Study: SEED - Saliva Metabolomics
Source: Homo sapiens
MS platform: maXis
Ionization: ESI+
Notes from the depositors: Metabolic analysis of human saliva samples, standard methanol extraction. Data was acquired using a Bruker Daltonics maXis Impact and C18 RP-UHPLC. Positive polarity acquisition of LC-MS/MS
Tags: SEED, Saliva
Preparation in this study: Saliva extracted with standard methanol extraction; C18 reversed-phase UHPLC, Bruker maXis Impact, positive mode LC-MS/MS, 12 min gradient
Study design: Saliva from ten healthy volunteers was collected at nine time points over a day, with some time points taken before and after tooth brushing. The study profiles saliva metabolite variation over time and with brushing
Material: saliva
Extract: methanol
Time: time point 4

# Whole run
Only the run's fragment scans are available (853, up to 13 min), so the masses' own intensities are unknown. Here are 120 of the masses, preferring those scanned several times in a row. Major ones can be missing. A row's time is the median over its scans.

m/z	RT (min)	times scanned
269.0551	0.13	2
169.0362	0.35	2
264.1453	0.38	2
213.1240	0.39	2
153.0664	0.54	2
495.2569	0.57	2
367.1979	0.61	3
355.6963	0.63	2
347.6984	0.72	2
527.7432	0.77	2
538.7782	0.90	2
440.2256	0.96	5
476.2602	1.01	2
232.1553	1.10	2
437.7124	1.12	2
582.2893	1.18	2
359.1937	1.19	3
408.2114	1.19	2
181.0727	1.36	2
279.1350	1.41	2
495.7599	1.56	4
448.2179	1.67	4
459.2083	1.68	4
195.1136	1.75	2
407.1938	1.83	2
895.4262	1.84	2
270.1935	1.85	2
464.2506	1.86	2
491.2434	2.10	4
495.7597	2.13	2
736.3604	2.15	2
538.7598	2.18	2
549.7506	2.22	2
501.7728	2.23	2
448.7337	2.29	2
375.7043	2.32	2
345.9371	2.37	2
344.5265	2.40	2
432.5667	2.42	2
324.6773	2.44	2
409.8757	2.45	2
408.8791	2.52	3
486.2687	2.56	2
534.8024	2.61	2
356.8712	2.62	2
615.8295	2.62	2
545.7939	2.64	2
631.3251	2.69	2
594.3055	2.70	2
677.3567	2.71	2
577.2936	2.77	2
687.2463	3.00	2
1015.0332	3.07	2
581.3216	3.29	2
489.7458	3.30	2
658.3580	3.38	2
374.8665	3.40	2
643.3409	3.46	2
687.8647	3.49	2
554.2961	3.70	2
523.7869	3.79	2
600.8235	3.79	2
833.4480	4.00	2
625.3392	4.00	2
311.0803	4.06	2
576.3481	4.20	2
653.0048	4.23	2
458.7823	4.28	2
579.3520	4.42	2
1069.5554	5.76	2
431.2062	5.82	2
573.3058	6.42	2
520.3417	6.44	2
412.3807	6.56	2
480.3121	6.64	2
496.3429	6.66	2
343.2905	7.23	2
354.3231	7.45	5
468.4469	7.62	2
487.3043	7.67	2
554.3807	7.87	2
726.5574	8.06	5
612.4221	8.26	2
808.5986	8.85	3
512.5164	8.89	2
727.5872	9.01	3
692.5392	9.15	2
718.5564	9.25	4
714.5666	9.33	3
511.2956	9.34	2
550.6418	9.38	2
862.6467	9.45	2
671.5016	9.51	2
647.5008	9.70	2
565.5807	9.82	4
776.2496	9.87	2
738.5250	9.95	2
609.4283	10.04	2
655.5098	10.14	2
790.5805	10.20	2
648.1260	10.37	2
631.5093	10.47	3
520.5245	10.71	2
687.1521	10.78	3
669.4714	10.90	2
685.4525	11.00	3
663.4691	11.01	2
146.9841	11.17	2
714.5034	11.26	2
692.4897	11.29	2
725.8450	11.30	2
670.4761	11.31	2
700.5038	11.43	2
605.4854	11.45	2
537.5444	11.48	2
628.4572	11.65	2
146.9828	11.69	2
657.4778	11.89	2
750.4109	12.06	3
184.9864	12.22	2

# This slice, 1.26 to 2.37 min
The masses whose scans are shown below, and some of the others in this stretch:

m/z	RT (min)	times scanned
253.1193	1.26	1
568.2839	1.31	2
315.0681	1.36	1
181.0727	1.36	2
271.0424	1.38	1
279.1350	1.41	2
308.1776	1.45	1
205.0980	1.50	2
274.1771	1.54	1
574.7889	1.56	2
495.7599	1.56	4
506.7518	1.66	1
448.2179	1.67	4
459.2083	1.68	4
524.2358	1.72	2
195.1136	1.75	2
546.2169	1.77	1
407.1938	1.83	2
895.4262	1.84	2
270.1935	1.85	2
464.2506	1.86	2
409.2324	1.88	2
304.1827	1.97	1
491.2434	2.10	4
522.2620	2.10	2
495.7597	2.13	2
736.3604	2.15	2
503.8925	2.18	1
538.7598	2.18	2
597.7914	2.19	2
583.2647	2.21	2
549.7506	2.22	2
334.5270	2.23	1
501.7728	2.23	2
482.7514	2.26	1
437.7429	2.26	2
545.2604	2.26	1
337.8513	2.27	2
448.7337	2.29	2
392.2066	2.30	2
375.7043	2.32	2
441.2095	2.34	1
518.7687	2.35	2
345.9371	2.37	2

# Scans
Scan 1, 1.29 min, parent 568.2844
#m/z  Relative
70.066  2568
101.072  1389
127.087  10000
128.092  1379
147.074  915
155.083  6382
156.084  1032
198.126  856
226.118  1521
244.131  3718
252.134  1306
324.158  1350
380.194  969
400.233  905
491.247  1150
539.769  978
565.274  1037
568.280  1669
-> Low-mass fragments fit 101.072 C4H9N2O+, 70.066 C4H8N+. Commonly read as 70.066 (proline immonium), though other structures fit.

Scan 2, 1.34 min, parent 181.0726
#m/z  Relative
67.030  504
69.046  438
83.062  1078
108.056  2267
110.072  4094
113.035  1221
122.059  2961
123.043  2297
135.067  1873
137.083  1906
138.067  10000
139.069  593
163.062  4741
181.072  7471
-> [M+H]+ of Theobromine (C7H8N4O2); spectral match. Cn1cnc2c1c(=O)[nH]c(=O)n2C.
Assigned peaks:
- 181.072: C7H9N4O2+ (precursor)
- 163.062: C7H7N4O+ (loss of H2O)
- 138.067: C6H8N3O+ (loss of HNCO)
- 137.083: C6H9N4+ (loss of CO2)
- 135.067: C6H7N4+ (loss of CH2O2)
- 113.035: C4H5N2O2+ (loss of C3H4N2)
- 110.072: C5H8N3+ (loss of C2HNO2)
- 108.056: C5H6N3+ (loss of C2H3NO2)
- 83.062: C4H7N2+ (loss of C3H2N2O2)
- 69.046: C3H5N2+
- 67.030: C3H3N2+

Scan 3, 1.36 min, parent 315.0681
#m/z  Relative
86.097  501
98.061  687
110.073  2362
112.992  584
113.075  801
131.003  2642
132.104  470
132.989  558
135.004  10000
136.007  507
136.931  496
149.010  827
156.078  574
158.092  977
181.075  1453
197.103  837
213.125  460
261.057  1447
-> Candidate ion formulas, none certain: C12H16ClN4O2S+, score 0.13. Precursor loses C6H12O6 to 135.004. Low-mass fragments fit 86.097 C5H12N+.

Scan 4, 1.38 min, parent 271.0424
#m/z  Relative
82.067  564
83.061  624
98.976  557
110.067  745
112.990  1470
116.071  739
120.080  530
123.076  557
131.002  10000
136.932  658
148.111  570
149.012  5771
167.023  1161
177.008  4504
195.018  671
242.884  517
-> Low-mass fragments fit 82.067 C5H8N+.

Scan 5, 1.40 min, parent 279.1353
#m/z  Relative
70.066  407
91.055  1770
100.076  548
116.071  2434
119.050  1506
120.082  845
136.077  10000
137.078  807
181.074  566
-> Formula C14H18N2O4, ion [M+H]+. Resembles tyrosyl-proline (NC(Cc1ccc(O)cc1)C(=O)N1CCCC1C(=O)O) but not peak for peak; possibly an isomer. (Organic acids and derivatives > Carboxylic acids and derivatives).
Assigned peaks:
- 136.077: C8H10NO+
- 120.082: C8H10N+
- 119.050: C8H7O+
- 116.071: C5H10NO2+
- 91.055: C7H7+
- 70.066: C4H8N+

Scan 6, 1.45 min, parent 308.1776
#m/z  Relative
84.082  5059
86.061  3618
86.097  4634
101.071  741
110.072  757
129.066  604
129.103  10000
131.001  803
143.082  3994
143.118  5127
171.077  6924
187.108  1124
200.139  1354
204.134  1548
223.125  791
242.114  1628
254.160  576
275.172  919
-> Low-mass fragments fit 101.071 C4H9N2O+, 86.097 C5H12N+, 86.061 C4H8NO+, 84.082 C5H10N+. Commonly read as 86.097 (leucine or isoleucine immonium), 84.082 (lysine or pipecolate immonium), though other structures fit.

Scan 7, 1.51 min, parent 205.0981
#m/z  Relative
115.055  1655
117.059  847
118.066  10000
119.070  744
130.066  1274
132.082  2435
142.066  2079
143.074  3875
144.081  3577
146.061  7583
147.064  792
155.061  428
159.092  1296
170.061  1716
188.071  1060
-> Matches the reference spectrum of Tryptophan. Formula C11H12N2O2, ion [M+H]+, structure NC(Cc1c[nH]c2ccccc12)C(=O)O.
Assigned peaks:
- 188.071: C11H10NO2+ (loss of NH3)
- 170.061: C11H8NO+ (loss of H2O + NH3)
- 159.092: C10H11N2+ tryptophan immonium
- 146.061: C9H8NO+ (loss of C2H5NO)
- 144.081: C10H10N+ (loss of CH3NO2)
- 142.066: C10H8N+ (loss of CH5NO2)
- 132.082: C9H10N+ from *Cc1c[nH]c2ccccc12
- 130.066: C9H8N+ indolylmethyl (quinolinium)
- 118.066: C8H8N+ from *c1c[nH]c2ccccc12
- 115.055: C9H7+ (loss of C2H6N2O2)

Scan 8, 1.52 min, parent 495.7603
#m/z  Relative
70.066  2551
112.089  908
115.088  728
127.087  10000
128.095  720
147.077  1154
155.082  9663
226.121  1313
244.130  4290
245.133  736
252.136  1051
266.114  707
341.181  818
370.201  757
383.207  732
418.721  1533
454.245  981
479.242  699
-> Low-mass fragments fit 115.088 C5H11N2O+, 70.066 C4H8N+. Commonly read as 70.066 (proline immonium), though other structures fit.

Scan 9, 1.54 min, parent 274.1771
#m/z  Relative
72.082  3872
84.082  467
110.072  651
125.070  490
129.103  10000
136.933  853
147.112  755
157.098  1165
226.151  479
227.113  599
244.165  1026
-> Ion C12H24N3O4+, likely [M+H]+ of C12H23N3O4; structure open. Confidence 0.95.
Assigned peaks:
- 244.165: C11H22N3O3+ (loss of CH2O)
- 157.098: C7H13N2O2+
- 147.112: C6H15N2O2+
- 125.070: C6H9N2O+
- 110.072: C5H8N3+
- 84.082: C5H10N+
- 72.082: C4H10N+
Chance of each structure for C12H23N3O4 [M+H]+:
- 0.45 Gly-Val-Val, CC(C)C(NC(=O)C(NC(=O)CN)C(C)C)C(=O)O
- 0.05 Val-Gly-Val, CC(C)C(N)C(=O)NCC(=O)NC(C(=O)O)C(C)C
- 0.50 other

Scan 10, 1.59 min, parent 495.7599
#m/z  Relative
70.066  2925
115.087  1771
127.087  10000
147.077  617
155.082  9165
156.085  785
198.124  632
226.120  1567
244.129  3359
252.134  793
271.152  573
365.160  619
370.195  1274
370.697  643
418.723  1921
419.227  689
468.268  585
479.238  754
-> Low-mass fragments fit 115.087 C5H11N2O+, 70.066 C4H8N+. Commonly read as 70.066 (proline immonium), though other structures fit.

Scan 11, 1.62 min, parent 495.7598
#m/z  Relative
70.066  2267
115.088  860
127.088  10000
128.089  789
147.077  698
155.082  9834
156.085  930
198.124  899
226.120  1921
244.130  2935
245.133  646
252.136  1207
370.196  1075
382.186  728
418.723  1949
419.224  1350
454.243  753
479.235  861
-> Low-mass fragments fit 115.088 C5H11N2O+, 70.066 C4H8N+. Commonly read as 70.066 (proline immonium), though other structures fit.

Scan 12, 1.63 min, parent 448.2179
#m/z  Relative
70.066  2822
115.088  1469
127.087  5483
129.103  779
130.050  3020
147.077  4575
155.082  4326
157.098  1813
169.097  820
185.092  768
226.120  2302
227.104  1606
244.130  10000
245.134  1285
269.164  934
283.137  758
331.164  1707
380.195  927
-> Low-mass fragments fit 115.088 C5H11N2O+, 70.066 C4H8N+. Commonly read as 70.066 (proline immonium), though other structures fit.

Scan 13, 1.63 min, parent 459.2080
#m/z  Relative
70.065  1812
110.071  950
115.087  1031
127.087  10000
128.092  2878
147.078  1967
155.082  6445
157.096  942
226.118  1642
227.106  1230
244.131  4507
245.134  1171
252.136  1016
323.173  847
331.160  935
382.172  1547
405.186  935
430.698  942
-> Low-mass fragments fit 115.087 C5H11N2O+, 70.065 C4H8N+. Commonly read as 70.065 (proline immonium), though other structures fit.

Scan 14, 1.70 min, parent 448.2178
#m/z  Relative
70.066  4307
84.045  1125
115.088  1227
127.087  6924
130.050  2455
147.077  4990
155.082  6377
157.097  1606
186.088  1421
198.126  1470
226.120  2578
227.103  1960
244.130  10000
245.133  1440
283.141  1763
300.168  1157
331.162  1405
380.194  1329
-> Low-mass fragments fit 115.088 C5H11N2O+, 84.045 C4H6NO+, 70.066 C4H8N+. Commonly read as 70.066 (proline immonium), though other structures fit.

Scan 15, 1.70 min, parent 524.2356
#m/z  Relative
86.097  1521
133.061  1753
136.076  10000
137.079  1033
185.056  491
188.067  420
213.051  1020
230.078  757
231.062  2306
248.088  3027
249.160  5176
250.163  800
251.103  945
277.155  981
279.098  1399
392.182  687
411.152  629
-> Ion C23H34N5O9+, likely [M+H]+ of C23H33N5O9; structure open. Confidence 1.00. Class: Polypeptides.
Assigned peaks:
- 411.152: C17H23N4O8+
- 279.098: C13H15N2O5+
- 277.155: C15H21N2O3+
- 251.103: C12H15N2O4+
- 249.160: C14H21N2O2+
- 248.088: C8H14N3O6+
- 231.062: C8H11N2O6+
- 230.078: C8H12N3O5+
- 213.051: C8H9N2O5+
- 188.067: C6H10N3O4+
- 185.056: C7H9N2O4+
- 136.076: C8H10NO+
- 133.061: C4H9N2O3+
- 86.097: C5H12N+

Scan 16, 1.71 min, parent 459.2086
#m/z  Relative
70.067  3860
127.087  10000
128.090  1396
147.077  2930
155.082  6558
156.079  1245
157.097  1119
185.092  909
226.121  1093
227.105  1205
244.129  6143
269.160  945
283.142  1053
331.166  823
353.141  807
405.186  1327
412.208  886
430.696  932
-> Low-mass fragments fit 70.067 C4H8N+. Commonly read as 70.067 (proline immonium), though other structures fit.

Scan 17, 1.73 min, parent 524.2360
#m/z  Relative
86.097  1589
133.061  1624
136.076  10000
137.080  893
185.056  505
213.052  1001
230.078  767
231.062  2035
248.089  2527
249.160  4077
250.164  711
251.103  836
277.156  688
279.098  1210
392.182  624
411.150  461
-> Ion C23H34N5O9+, likely [M+H]+ of C23H33N5O9; structure open. Confidence 1.00. Class: Polypeptides.
Assigned peaks:
- 411.150: C17H23N4O8+
- 279.098: C13H15N2O5+
- 277.156: C15H21N2O3+
- 251.103: C12H15N2O4+
- 249.160: C14H21N2O2+
- 248.089: C8H14N3O6+
- 231.062: C8H11N2O6+
- 230.078: C8H12N3O5+
- 213.052: C8H9N2O5+
- 185.056: C7H9N2O4+
- 136.076: C8H10NO+
- 133.061: C4H9N2O3+
- 86.097: C5H12N+

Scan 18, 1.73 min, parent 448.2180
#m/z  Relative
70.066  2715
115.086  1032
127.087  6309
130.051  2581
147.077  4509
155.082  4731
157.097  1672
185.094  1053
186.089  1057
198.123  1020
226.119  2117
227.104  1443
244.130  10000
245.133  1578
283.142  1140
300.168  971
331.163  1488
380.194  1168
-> Low-mass fragments fit 115.086 C5H11N2O+, 70.066 C4H8N+. Commonly read as 70.066 (proline immonium), though other structures fit.

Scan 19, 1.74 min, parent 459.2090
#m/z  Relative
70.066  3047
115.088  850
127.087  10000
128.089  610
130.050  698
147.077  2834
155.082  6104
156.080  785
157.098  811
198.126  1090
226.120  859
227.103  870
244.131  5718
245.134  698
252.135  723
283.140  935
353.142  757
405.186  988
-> Low-mass fragments fit 115.088 C5H11N2O+, 70.066 C4H8N+. Commonly read as 70.066 (proline immonium), though other structures fit.

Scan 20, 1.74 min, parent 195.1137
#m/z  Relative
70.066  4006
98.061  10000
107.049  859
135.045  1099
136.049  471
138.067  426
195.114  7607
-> Composition C10H15N2O2+; not identified further. Confidence 1.00.
Assigned peaks:
- 195.114: C10H15N2O2+ (precursor)
- 135.045: C8H7O2+ (loss of C2H8N2)
- 107.049: C7H7O+ (loss of C3H8N2O)
- 98.061: C5H8NO+ (loss of C5H7NO)
- 70.066: C4H8N+

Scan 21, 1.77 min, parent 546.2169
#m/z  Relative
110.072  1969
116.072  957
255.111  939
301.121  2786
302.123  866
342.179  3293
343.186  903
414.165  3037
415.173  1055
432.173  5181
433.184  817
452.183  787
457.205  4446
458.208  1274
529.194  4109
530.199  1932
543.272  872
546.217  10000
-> Appears at about the same time as scan 15, and together they fit one molecule, C23H33N5O9, as [M+H]+ there and [M+Na]+ here. So this ion is probably C23H33N5NaO9+.
Assigned peaks:
- 546.217: C23H33N5NaO9+ (precursor)
- 529.194: C23H30N4NaO9+ (loss of NH3)
- 116.072: C5H10NO2+
- 110.072: C5H8N3+

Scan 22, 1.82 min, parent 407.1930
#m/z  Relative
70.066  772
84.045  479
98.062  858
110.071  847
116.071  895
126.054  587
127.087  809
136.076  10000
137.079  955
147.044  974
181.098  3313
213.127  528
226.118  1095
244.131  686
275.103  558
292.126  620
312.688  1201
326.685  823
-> [M+H]+ of C19H26N4O6; a weak lead is Tyr-Gln-Pro, NC(=O)CCC(NC(=O)C(N)Cc1ccc(O)cc1)C(=O)N1CCCC1C(=O)O or something close to it. Confidence 0.54. Class: Carboxylic acids and derivatives.
Assigned peaks:
- 244.131: C10H18N3O4+
- 181.098: C9H13N2O2+
- 136.076: C8H10NO+
- 127.087: C6H11N2O+
- 116.071: C5H10NO2+
- 110.071: C5H8N3+
- 98.062: C5H8NO+
- 84.045: C4H6NO+
- 70.066: C4H8N+

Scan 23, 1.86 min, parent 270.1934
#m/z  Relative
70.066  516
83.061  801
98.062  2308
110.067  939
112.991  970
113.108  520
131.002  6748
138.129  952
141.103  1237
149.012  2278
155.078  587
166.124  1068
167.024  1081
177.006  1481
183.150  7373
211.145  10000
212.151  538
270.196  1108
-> [M+H]+ of C12H23N5O2; a weak lead is cyclo(L-Leu-Arg), CC(C)CC1NC(=O)C(CCCNC(=N)N)NC1=O or something close to it. Confidence 0.50. Class: Carboxylic acids and derivatives.
Assigned peaks:
- 270.196: C12H24N5O2+ (precursor)
- 211.145: C11H19N2O2+ (loss of CH5N3)
- 183.150: C10H19N2O+ (loss of C2H5N3O)
- 166.124: C10H16NO+
- 141.103: C7H13N2O+
- 138.129: C9H16N+
- 113.108: C6H13N2+
- 98.062: C5H8NO+
- 83.061: C4H7N2+
- 70.066: C4H8N+
Chance of each structure for C12H23N5O2 [M+H]+:
- 0.43 cyclo(L-Leu-Arg), CC(C)CC1NC(=O)C(CCCNC(=N)N)NC1=O
- 0.06 CCC(C)C1NC(=O)C(CCCNC(=N)N)NC1=O (in silico)
- 0.51 other

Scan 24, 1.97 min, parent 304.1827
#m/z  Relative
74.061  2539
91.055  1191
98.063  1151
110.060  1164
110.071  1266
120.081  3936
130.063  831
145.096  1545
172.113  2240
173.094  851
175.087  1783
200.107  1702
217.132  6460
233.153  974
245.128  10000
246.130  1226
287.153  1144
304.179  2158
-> Low-mass fragments fit 91.055 C7H7+, 74.061 C3H8NO+.

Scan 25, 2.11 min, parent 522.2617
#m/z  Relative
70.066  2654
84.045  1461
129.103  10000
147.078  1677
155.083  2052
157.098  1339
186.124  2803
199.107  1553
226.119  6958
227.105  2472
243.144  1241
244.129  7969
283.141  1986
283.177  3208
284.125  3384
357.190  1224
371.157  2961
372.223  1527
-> Low-mass fragments fit 84.045 C4H6NO+, 70.066 C4H8N+. Commonly read as 70.066 (proline immonium), though other structures fit.

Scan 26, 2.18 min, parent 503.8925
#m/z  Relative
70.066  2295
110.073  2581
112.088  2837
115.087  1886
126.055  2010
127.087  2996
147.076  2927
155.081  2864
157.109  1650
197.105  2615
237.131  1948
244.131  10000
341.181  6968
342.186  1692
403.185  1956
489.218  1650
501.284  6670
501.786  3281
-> Low-mass fragments fit 147.076 C5H11N2O3+, 115.087 C5H11N2O+, 70.066 C4H8N+. Commonly read as 70.066 (proline immonium), though other structures fit.

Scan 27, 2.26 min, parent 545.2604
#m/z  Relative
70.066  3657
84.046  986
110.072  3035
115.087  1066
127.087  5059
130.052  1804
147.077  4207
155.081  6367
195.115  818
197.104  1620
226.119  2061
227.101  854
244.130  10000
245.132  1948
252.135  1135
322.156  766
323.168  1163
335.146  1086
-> Low-mass fragments fit 115.087 C5H11N2O+, 84.046 C4H6NO+, 70.066 C4H8N+. Commonly read as 70.066 (proline immonium), though other structures fit.

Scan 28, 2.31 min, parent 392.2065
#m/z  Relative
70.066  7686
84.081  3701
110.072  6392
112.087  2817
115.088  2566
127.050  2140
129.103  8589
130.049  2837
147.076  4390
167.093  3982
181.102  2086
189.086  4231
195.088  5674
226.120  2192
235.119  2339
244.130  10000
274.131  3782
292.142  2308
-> Low-mass fragments fit 115.088 C5H11N2O+, 84.081 C5H10N+, 70.066 C4H8N+. Commonly read as 84.081 (lysine or pipecolate immonium), 70.066 (proline immonium), though other structures fit.

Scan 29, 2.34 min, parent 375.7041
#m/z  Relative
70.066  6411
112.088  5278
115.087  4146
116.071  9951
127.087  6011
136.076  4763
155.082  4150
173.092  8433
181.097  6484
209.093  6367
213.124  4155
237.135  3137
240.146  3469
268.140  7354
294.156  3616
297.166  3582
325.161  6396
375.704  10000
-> Low-mass fragments fit 116.071 C5H10NO2+, 115.087 C5H11N2O+, 70.066 C4H8N+. Commonly read as 70.066 (proline immonium), though other structures fit.

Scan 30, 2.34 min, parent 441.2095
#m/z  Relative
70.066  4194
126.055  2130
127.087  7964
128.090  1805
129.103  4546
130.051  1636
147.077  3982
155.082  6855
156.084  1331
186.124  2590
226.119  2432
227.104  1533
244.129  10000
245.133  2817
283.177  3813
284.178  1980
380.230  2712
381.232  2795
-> Ion C18H29N6O7+, likely [M+H]+ of C18H28N6O7; structure open. Confidence 0.93.
Assigned peaks:
- 284.178: C17H22N3O+
- 226.119: C10H16N3O3+
- 186.124: C8H16N3O2+
- 155.082: C7H11N2O2+
- 147.077: C5H11N2O3+
- 130.051: C5H8NO3+
- 127.087: C6H11N2O+
- 126.055: C6H8NO2+
- 70.066: C4H8N+
Chance of each structure for C18H28N6O7 [M+H]+:
- 0.17 NC(=O)CCC(NC(=O)C1CCCN1C(=O)C1CCCN1C(=O)CNC(N)=O)C(=O)O (in silico)
- 0.83 other

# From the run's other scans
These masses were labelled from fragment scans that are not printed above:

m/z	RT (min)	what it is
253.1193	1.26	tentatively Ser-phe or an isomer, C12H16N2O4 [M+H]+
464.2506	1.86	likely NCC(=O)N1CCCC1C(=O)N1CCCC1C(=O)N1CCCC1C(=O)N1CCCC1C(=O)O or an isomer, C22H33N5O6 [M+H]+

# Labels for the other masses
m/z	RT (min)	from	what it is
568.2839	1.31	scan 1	unknown
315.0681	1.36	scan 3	unknown
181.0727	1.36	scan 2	putatively Theobromine, C7H8N4O2 [M+H]+
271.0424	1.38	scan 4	unknown
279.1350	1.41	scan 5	tentatively tyrosyl-proline or an isomer, C14H18N2O4 [M+H]+
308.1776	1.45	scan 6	unknown
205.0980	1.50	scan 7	putatively Tryptophan, C11H12N2O2 [M+H]+
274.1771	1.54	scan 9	probably C12H23N3O4 [M+H]+
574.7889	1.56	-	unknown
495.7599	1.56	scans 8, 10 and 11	unknown
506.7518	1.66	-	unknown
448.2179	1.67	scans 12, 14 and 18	unknown
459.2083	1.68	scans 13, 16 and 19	unknown
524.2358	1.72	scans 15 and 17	probably C23H33N5O9 [M+H]+
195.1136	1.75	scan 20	C10H15N2O2+
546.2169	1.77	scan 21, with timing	probably [M+Na]+ of the molecule that gives 524.2358 (C23H33N5O9)
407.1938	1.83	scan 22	tentatively Tyr-Gln-Pro or an isomer, C19H26N4O6 [M+H]+
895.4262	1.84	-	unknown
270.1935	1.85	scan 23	tentatively cyclo(L-Leu-Arg) or an isomer, C12H23N5O2 [M+H]+
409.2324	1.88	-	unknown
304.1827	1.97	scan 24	unknown
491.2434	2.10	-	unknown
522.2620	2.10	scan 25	unknown
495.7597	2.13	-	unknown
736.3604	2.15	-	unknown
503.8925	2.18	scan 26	unknown
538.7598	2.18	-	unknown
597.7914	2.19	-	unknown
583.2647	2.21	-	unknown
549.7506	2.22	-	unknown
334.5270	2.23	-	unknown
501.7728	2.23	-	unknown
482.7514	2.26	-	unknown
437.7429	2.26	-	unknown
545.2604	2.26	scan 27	unknown
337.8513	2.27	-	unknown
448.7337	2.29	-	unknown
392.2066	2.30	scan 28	unknown
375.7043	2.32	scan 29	unknown
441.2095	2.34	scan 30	probably C18H28N6O7 [M+H]+
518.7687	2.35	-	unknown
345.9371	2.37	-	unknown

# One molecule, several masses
- At 1.72 min, 2 masses probably come from one molecule, C23H33N5O9: 524.2358 [M+H]+ and 546.2169 [M+Na]+.